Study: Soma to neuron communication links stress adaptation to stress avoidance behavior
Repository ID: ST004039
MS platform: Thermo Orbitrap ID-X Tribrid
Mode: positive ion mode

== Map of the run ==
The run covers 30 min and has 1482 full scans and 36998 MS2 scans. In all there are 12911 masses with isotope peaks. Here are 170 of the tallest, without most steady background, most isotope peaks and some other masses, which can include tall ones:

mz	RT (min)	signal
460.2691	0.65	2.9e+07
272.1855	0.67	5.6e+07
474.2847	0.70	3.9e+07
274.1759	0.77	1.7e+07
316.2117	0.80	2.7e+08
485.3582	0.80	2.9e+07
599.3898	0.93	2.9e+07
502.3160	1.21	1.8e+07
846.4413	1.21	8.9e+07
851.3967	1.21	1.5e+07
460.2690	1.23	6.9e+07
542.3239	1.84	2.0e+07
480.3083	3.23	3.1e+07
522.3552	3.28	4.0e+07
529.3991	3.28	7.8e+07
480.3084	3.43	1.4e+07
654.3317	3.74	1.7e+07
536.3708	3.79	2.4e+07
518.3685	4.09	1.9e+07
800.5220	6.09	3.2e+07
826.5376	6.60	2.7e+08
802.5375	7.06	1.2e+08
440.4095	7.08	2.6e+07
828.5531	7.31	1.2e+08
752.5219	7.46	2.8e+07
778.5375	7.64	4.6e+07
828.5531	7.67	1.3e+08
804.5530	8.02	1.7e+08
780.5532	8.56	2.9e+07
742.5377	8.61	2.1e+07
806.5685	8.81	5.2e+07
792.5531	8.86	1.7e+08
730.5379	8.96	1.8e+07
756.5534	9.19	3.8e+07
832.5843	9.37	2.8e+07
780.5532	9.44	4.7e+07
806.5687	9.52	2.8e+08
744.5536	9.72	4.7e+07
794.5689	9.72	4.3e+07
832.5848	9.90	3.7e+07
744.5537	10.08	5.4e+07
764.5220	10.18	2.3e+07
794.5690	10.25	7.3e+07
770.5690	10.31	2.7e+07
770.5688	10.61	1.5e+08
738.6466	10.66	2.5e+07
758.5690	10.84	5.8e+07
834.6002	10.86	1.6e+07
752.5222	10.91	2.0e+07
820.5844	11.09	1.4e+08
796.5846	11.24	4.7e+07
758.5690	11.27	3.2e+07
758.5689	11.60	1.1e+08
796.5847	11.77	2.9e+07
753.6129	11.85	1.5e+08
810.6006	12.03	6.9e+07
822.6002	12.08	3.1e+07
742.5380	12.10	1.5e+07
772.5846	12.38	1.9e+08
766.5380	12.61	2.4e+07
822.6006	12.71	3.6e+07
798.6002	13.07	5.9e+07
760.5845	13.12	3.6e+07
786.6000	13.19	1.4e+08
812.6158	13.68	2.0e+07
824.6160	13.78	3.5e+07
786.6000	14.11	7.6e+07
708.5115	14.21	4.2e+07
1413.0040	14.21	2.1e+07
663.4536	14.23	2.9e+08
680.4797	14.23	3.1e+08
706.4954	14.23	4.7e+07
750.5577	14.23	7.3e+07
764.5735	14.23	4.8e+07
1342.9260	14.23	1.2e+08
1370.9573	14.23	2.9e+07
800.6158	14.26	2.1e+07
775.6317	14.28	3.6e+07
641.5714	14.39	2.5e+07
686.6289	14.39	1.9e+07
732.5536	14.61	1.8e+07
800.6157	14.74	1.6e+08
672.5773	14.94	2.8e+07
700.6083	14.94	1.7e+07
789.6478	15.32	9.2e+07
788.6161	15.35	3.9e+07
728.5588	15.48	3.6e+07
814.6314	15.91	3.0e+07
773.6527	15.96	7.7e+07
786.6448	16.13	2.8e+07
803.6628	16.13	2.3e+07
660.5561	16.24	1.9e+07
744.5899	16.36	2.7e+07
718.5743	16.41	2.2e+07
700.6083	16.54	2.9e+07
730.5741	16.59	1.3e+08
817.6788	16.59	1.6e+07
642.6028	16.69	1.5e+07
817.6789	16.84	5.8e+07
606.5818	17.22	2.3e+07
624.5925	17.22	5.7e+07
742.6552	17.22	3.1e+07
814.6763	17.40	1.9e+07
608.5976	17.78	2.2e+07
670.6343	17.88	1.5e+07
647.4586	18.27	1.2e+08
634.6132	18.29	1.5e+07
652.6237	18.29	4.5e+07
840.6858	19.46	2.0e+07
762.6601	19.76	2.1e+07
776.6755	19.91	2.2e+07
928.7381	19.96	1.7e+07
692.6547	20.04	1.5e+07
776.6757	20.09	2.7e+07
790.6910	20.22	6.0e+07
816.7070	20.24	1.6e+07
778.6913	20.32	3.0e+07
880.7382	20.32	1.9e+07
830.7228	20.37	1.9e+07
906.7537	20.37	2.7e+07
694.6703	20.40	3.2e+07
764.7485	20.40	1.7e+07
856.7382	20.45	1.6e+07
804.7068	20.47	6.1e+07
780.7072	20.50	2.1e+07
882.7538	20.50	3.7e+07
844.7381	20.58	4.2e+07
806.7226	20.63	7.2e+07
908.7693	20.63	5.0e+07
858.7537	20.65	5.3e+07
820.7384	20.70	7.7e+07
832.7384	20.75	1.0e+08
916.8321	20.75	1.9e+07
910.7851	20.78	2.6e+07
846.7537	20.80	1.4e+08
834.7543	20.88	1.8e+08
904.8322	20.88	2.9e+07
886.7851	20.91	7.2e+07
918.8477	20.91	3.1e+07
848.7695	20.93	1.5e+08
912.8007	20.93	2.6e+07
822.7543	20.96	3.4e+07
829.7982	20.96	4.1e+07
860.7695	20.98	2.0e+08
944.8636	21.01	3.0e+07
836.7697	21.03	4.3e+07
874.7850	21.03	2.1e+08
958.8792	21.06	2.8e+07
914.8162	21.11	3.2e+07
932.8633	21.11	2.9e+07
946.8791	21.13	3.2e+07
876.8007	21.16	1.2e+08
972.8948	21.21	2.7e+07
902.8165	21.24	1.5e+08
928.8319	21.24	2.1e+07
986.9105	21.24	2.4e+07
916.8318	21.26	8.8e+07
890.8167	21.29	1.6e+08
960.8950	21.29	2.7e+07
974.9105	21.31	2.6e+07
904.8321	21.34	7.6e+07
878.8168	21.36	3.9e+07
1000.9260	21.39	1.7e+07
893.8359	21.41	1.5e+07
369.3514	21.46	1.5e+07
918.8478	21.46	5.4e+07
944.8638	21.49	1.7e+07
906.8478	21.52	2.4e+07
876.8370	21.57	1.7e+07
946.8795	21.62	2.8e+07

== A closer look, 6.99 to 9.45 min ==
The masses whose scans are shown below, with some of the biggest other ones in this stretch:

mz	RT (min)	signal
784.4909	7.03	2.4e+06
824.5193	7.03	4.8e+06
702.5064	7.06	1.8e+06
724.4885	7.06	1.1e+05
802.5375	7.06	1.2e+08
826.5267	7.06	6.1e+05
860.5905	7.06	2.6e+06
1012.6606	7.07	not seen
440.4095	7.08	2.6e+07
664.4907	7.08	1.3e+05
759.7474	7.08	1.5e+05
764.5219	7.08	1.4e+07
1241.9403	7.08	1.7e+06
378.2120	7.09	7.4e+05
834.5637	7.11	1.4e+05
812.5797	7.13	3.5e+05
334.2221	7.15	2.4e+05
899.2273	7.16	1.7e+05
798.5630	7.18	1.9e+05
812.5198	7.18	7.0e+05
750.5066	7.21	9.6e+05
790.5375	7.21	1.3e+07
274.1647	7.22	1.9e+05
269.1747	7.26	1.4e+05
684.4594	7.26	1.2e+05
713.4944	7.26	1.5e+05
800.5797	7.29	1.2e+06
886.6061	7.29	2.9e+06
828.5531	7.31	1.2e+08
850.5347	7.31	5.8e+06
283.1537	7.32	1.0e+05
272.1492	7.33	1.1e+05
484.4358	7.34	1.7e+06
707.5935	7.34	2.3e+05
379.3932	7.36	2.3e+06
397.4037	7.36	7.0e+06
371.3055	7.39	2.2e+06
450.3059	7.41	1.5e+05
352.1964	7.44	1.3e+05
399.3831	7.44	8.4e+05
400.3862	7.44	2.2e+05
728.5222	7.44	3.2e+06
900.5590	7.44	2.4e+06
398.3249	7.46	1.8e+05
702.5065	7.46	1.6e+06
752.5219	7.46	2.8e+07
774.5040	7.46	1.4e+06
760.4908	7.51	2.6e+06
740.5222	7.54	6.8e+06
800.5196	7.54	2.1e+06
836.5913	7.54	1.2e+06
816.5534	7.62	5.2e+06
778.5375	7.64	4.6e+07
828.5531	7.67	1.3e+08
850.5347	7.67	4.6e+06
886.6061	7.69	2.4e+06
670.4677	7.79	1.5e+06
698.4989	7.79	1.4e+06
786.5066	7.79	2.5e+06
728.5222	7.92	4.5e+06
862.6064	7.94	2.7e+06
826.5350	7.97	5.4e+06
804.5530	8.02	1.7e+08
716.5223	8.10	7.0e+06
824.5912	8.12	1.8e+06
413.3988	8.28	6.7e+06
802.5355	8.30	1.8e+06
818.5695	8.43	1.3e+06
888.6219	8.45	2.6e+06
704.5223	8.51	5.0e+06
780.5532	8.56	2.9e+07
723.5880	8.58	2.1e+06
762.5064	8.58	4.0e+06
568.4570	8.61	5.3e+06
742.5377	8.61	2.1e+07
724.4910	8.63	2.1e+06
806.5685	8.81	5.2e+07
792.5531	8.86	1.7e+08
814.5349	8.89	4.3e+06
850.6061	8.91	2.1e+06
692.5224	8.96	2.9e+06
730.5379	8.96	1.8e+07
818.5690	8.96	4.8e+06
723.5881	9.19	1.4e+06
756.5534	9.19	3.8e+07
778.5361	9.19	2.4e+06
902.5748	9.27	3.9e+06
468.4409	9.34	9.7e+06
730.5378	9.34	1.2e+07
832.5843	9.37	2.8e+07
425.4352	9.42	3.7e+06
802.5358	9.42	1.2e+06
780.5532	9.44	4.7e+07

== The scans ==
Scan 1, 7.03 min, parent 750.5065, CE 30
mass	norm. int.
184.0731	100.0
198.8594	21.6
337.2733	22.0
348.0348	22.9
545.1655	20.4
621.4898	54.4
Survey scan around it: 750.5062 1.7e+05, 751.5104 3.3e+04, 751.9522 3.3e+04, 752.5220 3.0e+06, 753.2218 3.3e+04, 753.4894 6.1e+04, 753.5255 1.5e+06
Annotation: Level 3: PC 34:6 | C42H72NO8P | [M+H]+.
Assigned peaks: 184.0731 = C5H15NO4P+ | 337.2733 = C21H37O3+

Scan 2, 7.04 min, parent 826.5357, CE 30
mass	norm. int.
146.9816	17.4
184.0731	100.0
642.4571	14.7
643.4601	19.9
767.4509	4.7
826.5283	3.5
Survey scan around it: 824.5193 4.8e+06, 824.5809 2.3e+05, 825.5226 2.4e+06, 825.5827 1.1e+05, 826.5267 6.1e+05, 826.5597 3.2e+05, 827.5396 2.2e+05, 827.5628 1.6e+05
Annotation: [M+H]+ of PC 40:10, C48H76NO8P.
Assigned peaks: 184.0731 = C5H15NO4P+ | 643.4601 = C42H61NO4+• | 826.5283 = C48H77NO8P+ precursor

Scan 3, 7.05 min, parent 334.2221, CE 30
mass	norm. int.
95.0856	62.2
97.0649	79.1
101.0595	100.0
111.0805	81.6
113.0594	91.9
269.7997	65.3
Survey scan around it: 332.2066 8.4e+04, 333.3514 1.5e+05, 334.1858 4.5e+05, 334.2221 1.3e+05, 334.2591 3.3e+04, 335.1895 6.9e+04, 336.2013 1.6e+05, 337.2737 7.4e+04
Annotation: Composition C16H32NO6+; not identified further.
Assigned peaks: 95.0856 = C7H11+ | 97.0649 = C6H9O+ | 101.0595 = C5H9O2+ | 111.0805 = C7H11O+ | 113.0594 = C6H9O2+

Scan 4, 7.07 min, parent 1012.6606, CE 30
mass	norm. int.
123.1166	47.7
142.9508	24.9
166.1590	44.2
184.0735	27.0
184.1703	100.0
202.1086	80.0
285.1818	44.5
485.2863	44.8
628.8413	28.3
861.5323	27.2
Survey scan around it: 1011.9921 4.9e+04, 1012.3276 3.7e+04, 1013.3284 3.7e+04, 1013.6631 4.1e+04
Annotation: By mass alone: 166.1590 C11H20N+, 123.1166 C9H15+.

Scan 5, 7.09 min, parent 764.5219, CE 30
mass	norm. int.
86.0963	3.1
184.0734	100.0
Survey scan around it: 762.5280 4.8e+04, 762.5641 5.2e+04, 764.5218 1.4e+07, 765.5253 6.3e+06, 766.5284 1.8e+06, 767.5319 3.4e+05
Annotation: Ion formula probably C43H75NO8P+.
Assigned peaks: 184.0734 = C5H15NO4P+

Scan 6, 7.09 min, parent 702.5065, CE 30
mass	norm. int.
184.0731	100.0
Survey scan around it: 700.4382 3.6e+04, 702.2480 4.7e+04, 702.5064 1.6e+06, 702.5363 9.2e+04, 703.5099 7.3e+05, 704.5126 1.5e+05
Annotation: Likely formula C38H72NO8P ([M+H]+, ion C38H73NO8P+). Likely class: Glycerophospholipids.
Assigned peaks: 184.0731 = C5H15NO4P+

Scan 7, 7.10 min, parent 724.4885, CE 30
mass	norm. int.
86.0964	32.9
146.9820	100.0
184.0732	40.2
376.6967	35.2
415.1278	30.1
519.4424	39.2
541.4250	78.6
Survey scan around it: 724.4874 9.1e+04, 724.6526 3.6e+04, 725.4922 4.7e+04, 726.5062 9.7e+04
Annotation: Comes out with scan 6, and together they fit one molecule, C38H72NO8P, as [M+H]+ there and [M+Na]+ here. [M+Na]+ of PC 30:2, C38H72NO8P.
Assigned peaks: 86.0964 = C5H12N+ | 146.9820 = C2H5NaO4P+ | 519.4424 = C36H57NO+• | 541.4250 = C35H57O4+

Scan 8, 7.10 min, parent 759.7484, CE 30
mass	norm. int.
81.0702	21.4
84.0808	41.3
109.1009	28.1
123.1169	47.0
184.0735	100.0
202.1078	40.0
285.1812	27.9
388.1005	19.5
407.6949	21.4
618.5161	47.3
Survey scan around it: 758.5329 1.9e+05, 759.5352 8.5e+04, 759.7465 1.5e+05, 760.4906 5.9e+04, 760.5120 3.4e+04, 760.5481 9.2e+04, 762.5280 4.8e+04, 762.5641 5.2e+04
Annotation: By mass alone: 123.1169 C9H15+, 109.1009 C8H13+, 84.0808 C5H10N+, 81.0702 C6H9+. Possible markers: 84.0808 (lysine or pipecolate immonium). The spectrum may be mixed.

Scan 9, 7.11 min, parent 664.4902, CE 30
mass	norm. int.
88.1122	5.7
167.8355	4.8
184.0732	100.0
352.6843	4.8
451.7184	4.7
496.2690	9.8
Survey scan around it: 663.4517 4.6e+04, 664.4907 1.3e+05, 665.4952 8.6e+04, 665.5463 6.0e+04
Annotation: PC 27:0, C35H70NO8P, [M+H]+; phosphatidylcholine by its class-specific fragments.
Assigned peaks: 88.1122 = C5H14N+ | 184.0732 = C5H15NO4P+

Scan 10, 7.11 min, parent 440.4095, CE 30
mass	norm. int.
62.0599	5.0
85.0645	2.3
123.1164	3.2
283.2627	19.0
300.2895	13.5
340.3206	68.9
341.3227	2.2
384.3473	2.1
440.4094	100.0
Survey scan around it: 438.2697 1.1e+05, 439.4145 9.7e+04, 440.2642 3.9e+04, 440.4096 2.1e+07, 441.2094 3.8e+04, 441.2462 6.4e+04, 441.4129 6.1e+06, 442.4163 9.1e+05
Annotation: Likely formula C27H53NO3 ([M+H]+, ion C27H54NO3+).
Structure candidates for C27H53NO3 [M+H]+, most likely first: CCCCCCCCCCCCCCCC(=O)OCCN1C(C)(C)CC(O)CC1(C)C (in silico) 20% | something else 80%
Assigned peaks: 62.0599 = C2H8NO+ | 123.1164 = C9H15+ | 283.2627 = C18H35O2+ (loss of C9H19NO) | 300.2895 = C18H38NO2+ (loss of C9H16O) | 340.3206 = C21H42NO2+ (loss of C6H12O) | 440.4094 = C27H54NO3+ precursor

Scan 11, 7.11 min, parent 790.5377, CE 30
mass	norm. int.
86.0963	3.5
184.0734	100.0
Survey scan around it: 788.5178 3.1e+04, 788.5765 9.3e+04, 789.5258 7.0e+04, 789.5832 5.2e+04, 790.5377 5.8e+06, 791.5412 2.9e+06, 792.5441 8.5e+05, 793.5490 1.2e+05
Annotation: Ion formula probably C45H77NO8P+.
Assigned peaks: 184.0734 = C5H15NO4P+

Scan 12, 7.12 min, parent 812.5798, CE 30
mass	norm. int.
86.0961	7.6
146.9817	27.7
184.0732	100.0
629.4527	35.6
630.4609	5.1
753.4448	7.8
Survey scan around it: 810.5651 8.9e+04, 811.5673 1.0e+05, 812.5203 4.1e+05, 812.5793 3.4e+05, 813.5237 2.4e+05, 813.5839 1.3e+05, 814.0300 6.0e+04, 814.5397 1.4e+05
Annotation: Ion formula probably C45H83NO9P+.
Assigned peaks: 86.0961 = C5H12N+ | 184.0732 = C5H15NO4P+ | 629.4527 = C35H66O7P+ (loss of C10H17NO2)

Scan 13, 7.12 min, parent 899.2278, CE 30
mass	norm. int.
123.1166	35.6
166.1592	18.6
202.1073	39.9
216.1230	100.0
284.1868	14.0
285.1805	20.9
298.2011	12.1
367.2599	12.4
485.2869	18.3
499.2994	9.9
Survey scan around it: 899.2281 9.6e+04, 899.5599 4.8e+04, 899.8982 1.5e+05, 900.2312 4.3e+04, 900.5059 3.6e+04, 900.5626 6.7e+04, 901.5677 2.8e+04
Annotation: By mass alone: 166.1592 C11H20N+, 123.1166 C9H15+. The spectrum may be mixed.

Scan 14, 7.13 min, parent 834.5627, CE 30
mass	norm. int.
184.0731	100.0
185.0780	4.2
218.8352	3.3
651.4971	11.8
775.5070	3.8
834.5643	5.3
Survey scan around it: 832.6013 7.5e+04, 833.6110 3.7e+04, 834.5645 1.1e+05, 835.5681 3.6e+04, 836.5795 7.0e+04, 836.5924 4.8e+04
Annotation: Composition C45H82NNaO9P+; not identified further. This ion alone may not settle the call.
Assigned peaks: 651.4971 = C42H67O5+ | 834.5643 = C45H82NNaO9P+ precursor

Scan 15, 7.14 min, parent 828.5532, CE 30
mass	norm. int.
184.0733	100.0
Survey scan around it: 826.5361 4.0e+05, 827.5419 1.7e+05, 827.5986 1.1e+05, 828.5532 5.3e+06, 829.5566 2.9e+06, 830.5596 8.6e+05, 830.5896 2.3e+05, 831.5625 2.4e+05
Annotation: Likely formula C48H78NO8P ([M+H]+, ion C48H79NO8P+).
Assigned peaks: 184.0733 = C5H15NO4P+

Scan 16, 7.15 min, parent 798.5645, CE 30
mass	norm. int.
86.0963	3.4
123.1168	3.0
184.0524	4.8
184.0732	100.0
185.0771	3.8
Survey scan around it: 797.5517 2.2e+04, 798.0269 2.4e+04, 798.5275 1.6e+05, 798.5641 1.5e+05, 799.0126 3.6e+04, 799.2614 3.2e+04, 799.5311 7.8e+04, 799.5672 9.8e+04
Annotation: [M+H]+ of PC 36:4;O, C44H80NO9P.
Assigned peaks: 184.0732 = C5H15NO4P+

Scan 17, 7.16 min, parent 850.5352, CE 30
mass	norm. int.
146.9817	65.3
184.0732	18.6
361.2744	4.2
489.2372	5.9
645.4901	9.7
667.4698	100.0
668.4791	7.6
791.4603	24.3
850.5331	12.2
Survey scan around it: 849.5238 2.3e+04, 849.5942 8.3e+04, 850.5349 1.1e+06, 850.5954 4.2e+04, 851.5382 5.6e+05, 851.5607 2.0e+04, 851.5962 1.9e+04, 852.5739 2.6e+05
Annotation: Appears at about the same time as scan 15, and the two masses fit one molecule, C48H78NO8P, as [M+H]+ there and [M+Na]+ here. So this ion is probably C48H78NNaO8P+.
Assigned peaks: 146.9817 = C2H5NaO4P+ | 489.2372 = C25H39NaO6P+ | 791.4603 = C45H69NaO8P+ (loss of C3H9N) | 850.5331 = C48H78NNaO8P+ precursor

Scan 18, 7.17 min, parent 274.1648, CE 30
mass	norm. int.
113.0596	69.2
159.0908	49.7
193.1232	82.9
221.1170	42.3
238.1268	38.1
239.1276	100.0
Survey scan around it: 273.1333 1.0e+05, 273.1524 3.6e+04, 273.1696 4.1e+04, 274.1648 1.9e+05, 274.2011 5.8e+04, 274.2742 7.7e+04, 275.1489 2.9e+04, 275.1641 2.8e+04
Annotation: Likely formula C13H20O5 ([M+NH4]+, ion C13H24NO5+).
Assigned peaks: 113.0596 = C6H9O2+ (loss of C7H15NO3) | 221.1170 = C13H17O3+ (loss of 2 H2O + NH3) | 239.1276 = C13H19O4+ (loss of H2O + NH3)

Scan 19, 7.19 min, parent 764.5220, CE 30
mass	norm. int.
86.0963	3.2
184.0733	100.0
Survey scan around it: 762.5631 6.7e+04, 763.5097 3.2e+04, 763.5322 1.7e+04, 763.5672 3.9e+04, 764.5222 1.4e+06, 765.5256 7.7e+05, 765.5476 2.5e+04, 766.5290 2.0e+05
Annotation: Ion formula probably C43H75NO8P+.
Assigned peaks: 184.0733 = C5H15NO4P+

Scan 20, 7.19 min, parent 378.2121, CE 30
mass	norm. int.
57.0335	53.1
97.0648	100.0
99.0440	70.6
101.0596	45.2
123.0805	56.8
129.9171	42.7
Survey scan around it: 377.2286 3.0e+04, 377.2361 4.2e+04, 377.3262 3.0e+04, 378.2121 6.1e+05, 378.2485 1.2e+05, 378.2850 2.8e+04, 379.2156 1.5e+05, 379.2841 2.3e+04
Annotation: Likely formula C17H28O8 ([M+NH4]+, ion C17H32NO8+).
Structure candidates for C17H28O8 [M+NH4]+, most likely first: C(OCC(COCC1CO1)(COCC1CO1)COCC1CO1)C1CO1 29% | CCC(=O)OCC(COC(=O)CC)(COC(=O)CC)COC(=O)CC 5% | something else 66%
Assigned peaks: 57.0335 = C3H5O+ | 97.0648 = C6H9O+ | 99.0440 = C5H7O2+ | 101.0596 = C5H9O2+ | 123.0805 = C8H11O+

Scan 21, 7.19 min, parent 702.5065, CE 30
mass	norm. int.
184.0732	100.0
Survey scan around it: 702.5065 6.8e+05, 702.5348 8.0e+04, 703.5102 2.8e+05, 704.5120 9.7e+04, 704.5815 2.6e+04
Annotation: Elutes with scan 7, and the two masses fit one molecule, C38H72NO8P, as [M+Na]+ there and [M+H]+ here. [M+H]+ of PC 30:2, C38H72NO8P (rule-based lipid annotation).
Assigned peaks: 184.0732 = C5H15NO4P+

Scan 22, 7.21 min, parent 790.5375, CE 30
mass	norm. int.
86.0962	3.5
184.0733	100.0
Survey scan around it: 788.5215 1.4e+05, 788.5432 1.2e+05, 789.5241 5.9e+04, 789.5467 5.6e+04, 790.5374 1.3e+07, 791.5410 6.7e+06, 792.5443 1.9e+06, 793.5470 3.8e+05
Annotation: Ion formula probably C45H77NO8P+.
Assigned peaks: 184.0733 = C5H15NO4P+

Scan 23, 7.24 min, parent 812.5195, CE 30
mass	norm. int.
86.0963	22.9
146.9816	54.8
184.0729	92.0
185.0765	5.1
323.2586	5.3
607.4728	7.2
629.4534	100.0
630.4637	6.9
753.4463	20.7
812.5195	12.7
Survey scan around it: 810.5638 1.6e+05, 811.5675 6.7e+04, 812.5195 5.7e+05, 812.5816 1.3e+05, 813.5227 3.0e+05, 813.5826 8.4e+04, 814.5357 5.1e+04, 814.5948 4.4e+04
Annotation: Composition C45H76NNaO8P+; not identified further.
Assigned peaks: 86.0963 = C5H12N+ | 146.9816 = C2H5NaO4P+ | 753.4463 = C42H67NaO8P+ (loss of C3H9N) | 812.5195 = C45H76NNaO8P+ precursor

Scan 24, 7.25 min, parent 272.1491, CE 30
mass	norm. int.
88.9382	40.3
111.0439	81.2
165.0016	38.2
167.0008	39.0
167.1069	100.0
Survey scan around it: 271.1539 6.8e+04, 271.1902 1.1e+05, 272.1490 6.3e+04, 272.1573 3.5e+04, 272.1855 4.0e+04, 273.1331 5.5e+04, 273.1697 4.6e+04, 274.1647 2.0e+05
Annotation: Composition C13H22NO5+; not identified further.
Assigned peaks: 111.0439 = C6H7O2+ (loss of C7H15NO3) | 167.1069 = C10H15O2+ (loss of C3H7NO3)

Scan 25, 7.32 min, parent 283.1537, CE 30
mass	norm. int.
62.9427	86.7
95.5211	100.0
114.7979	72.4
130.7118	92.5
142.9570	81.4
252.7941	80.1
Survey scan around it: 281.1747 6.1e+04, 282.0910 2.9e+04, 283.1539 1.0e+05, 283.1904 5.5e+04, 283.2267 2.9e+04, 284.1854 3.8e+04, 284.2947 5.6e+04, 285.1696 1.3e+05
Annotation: Ion formula probably C15H23O5+. A better scan would help confirm this. Much of the strong signal is not assigned to this ion.

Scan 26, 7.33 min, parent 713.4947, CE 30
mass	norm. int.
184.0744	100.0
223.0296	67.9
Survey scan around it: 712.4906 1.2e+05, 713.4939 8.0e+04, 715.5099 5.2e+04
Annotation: Ion formula probably C39H71NO8P+. The selected precursor is its M+1 isotope peak.

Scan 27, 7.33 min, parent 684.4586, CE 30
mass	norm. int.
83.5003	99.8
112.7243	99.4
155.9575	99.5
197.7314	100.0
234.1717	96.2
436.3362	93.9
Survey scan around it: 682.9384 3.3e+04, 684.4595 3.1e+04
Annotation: Ion formula probably C37H67NO8P+. A better scan would help confirm this. Much of the strong signal is not assigned to this ion.

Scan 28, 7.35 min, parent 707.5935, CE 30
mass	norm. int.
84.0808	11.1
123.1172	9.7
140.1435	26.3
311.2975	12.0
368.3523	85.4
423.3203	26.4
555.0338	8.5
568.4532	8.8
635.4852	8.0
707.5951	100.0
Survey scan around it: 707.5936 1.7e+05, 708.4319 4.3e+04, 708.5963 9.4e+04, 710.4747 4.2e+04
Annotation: Formula candidates: C42H79N2O6+, score 0.64. Assuming C42H79N2O6+: fragments: 423.3203 C24H43N2O4+, 368.3523 C23H46NO2+, 140.1435 C9H18N+, 123.1172 C9H15+, 84.0808 C5H10N+.

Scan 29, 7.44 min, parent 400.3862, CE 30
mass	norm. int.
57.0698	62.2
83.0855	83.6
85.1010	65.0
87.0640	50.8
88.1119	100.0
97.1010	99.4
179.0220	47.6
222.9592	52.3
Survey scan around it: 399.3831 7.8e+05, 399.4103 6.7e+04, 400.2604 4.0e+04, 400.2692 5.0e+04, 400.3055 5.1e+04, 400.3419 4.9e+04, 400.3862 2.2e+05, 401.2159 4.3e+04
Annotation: Likely formula C25H50O3 ([M+H]+, ion C25H51O3+). The selected precursor is its M+1 isotope peak. The spectrum may be mixed.

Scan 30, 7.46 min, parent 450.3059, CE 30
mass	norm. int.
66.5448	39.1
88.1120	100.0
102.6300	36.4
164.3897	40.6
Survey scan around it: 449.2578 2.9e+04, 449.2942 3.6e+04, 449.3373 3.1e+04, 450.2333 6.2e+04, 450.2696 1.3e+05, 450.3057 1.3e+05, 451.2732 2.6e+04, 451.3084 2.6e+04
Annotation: Ion formula probably C22H44NO8+. This ion alone may not settle the call. Much of the strong signal is not assigned to this ion. The spectrum may be mixed.

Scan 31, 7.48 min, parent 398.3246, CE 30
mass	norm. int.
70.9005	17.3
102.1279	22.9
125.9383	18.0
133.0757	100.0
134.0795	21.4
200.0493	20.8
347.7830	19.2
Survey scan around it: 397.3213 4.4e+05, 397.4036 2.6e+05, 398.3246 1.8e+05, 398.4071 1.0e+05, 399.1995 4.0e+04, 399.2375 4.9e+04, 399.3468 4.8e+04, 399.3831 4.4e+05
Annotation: Ion formula probably C26H41N2O+. The selected precursor is its M+1 isotope peak. The spectrum may be mixed.

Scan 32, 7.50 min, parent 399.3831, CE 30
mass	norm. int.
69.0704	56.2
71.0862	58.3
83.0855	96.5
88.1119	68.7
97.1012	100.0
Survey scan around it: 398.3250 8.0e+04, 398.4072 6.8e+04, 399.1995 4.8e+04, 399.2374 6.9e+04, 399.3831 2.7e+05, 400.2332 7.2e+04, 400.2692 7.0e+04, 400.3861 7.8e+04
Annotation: Likely formula C25H50O3 ([M+H]+, ion C25H51O3+).
Assigned peaks: 69.0704 = C5H9+ | 71.0862 = C5H11+ | 83.0855 = C6H11+ | 97.1012 = C7H13+

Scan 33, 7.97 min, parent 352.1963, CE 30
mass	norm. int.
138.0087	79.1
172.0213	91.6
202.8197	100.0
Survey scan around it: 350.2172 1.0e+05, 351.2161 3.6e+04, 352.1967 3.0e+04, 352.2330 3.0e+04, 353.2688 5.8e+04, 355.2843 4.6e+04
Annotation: Ion formula probably C15H30NO8+. This ion alone may not settle the call. The spectrum may be mixed.

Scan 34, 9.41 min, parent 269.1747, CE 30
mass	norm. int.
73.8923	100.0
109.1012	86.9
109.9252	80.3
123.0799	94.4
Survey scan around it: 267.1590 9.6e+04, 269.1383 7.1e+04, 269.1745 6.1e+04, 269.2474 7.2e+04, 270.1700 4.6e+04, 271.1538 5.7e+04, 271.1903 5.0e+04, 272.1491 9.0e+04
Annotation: Ion formula probably C15H25O4+. A better scan would help confirm this. The spectrum may be mixed.
Assigned peaks: 109.1012 = C8H13+ (loss of C7H12O4) | 123.0799 = C8H11O+ (loss of C7H14O3)

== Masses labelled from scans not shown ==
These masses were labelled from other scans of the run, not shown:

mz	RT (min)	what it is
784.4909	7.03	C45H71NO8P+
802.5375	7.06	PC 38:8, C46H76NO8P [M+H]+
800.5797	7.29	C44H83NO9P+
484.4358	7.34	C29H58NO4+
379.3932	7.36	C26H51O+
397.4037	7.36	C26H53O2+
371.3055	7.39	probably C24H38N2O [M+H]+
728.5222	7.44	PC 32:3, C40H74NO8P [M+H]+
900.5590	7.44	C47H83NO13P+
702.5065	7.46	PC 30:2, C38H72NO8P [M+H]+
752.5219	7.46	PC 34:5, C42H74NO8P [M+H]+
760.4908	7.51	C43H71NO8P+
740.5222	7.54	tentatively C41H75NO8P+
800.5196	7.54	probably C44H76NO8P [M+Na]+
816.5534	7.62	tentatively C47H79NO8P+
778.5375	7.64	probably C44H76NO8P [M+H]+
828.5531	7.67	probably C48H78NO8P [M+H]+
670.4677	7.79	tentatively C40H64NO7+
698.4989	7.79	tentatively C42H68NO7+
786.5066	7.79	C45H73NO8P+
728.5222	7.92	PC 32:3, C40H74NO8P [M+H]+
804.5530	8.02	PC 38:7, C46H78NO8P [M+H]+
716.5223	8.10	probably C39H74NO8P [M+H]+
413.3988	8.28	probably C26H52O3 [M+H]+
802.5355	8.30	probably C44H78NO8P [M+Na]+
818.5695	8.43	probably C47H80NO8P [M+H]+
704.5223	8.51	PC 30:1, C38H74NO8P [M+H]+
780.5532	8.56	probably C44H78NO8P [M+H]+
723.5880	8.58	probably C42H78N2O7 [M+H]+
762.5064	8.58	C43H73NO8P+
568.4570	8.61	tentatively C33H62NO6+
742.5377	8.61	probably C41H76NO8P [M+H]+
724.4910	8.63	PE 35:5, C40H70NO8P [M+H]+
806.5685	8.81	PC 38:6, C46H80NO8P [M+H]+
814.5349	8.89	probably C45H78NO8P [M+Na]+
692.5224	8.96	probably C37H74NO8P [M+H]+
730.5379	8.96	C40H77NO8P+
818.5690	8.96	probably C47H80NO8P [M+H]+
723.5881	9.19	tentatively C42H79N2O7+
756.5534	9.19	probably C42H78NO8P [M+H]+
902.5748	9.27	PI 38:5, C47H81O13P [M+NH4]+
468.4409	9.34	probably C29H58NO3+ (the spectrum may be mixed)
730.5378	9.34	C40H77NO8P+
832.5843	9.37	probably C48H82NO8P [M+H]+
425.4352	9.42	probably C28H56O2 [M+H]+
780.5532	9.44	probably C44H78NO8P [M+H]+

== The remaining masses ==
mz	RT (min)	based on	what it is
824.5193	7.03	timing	probably [M+Na]+ of the molecule that gives 802.5375 (PC 38:8)
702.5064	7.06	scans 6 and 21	PC 30:2, C38H72NO8P [M+H]+
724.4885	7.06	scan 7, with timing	probably [M+Na]+ of the molecule that gives 702.5064 (PC 30:2)
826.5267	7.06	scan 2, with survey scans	probably an isotope peak of 824.5193, and not the ion that its scan alone suggests
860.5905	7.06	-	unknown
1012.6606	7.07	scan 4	unknown
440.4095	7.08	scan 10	probably C27H53NO3 [M+H]+
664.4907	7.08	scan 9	PC 27:0, C35H70NO8P [M+H]+
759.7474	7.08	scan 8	unknown
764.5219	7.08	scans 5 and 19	tentatively C43H75NO8P+
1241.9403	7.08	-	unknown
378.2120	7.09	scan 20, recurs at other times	probably C17H28O8 [M+NH4]+ (perhaps background, or a peak's tail)
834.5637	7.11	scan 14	probably C45H82NNaO9P+
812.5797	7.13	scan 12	tentatively C45H83NO9P+
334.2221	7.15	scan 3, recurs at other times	C16H32NO6+ (perhaps background, or a peak's tail)
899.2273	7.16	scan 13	unknown
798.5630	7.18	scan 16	PC 36:4;O, C44H80NO9P [M+H]+
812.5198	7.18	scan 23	C45H76NNaO8P+
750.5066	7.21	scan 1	PC 34:6, C42H72NO8P [M+H]+
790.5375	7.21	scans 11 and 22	tentatively C45H77NO8P+
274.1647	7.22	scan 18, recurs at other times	probably C13H20O5 [M+NH4]+ (perhaps background, or a peak's tail)
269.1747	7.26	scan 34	tentatively C15H25O4+ (the spectrum may be mixed)
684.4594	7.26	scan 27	tentatively C37H67NO8P+ (the spectrum may be mixed)
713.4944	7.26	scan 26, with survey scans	probably an isotope peak of 712.4906
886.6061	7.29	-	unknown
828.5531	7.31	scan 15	probably C48H78NO8P [M+H]+
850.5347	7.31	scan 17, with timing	probably [M+Na]+ of the molecule that gives 828.5531 (C48H78NO8P)
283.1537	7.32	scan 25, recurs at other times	tentatively C15H23O5+ (the spectrum may be mixed) (perhaps background, or a peak's tail)
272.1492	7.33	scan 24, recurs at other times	C13H22NO5+ (perhaps background, or a peak's tail)
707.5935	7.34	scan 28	unknown
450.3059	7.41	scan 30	tentatively C22H44NO8+ (the spectrum may be mixed)
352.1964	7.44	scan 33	tentatively C15H30NO8+ (the spectrum may be mixed)
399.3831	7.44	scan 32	probably C25H50O3 [M+H]+
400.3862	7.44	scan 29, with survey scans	probably an isotope peak of 399.3831
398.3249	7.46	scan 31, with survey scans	probably an isotope peak of 397.3212
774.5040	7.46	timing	probably [M+Na]+ of the molecule that gives 752.5219 (PC 34:5)
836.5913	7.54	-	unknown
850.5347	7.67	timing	probably [M+Na]+ of the molecule that gives 828.5531 (C48H78NO8P)
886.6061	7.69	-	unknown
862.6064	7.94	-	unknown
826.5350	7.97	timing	probably [M+Na]+ of the molecule that gives 804.5530 (PC 38:7)
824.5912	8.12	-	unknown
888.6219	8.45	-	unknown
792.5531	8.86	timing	probably [M+H]+ of the molecule that gives 814.5349 (C45H78NO8P)
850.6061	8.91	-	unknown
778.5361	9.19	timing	probably [M+Na]+ of the molecule that gives 756.5534 (C42H78NO8P)
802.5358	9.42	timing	probably [M+Na]+ of the molecule that gives 780.5532 (C44H78NO8P)

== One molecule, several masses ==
- At 7.06 min, 2 masses probably come from one molecule, PC 30:2 (C38H72NO8P): 702.5064 [M+H]+ and 724.4885 [M+Na]+.
- At 7.06 min, 2 masses probably come from one molecule, PC 38:8 (C46H76NO8P): 802.5375 [M+H]+ and 824.5193 [M+Na]+.
- At 7.31 min, 2 masses probably come from one molecule, C48H78NO8P: 828.5531 [M+H]+ and 850.5347 [M+Na]+.
- At 7.46 min, 2 masses probably come from one molecule, PC 34:5 (C42H74NO8P): 752.5219 [M+H]+ and 774.5040 [M+Na]+.
- At 7.67 min, 2 masses probably come from one molecule, C48H78NO8P: 828.5531 [M+H]+ and 850.5347 [M+Na]+.
- At 8.02 min, 2 masses probably come from one molecule, PC 38:7 (C46H78NO8P): 804.5530 [M+H]+ and 826.5350 [M+Na]+.
- At 8.89 min, 2 masses probably come from one molecule, C45H78NO8P: 814.5349 [M+Na]+ and 792.5531 [M+H]+.
- At 9.19 min, 2 masses probably come from one molecule, C42H78NO8P: 756.5534 [M+H]+ and 778.5361 [M+Na]+.
- At 9.44 min, 2 masses probably come from one molecule, C44H78NO8P: 780.5532 [M+H]+ and 802.5358 [M+Na]+.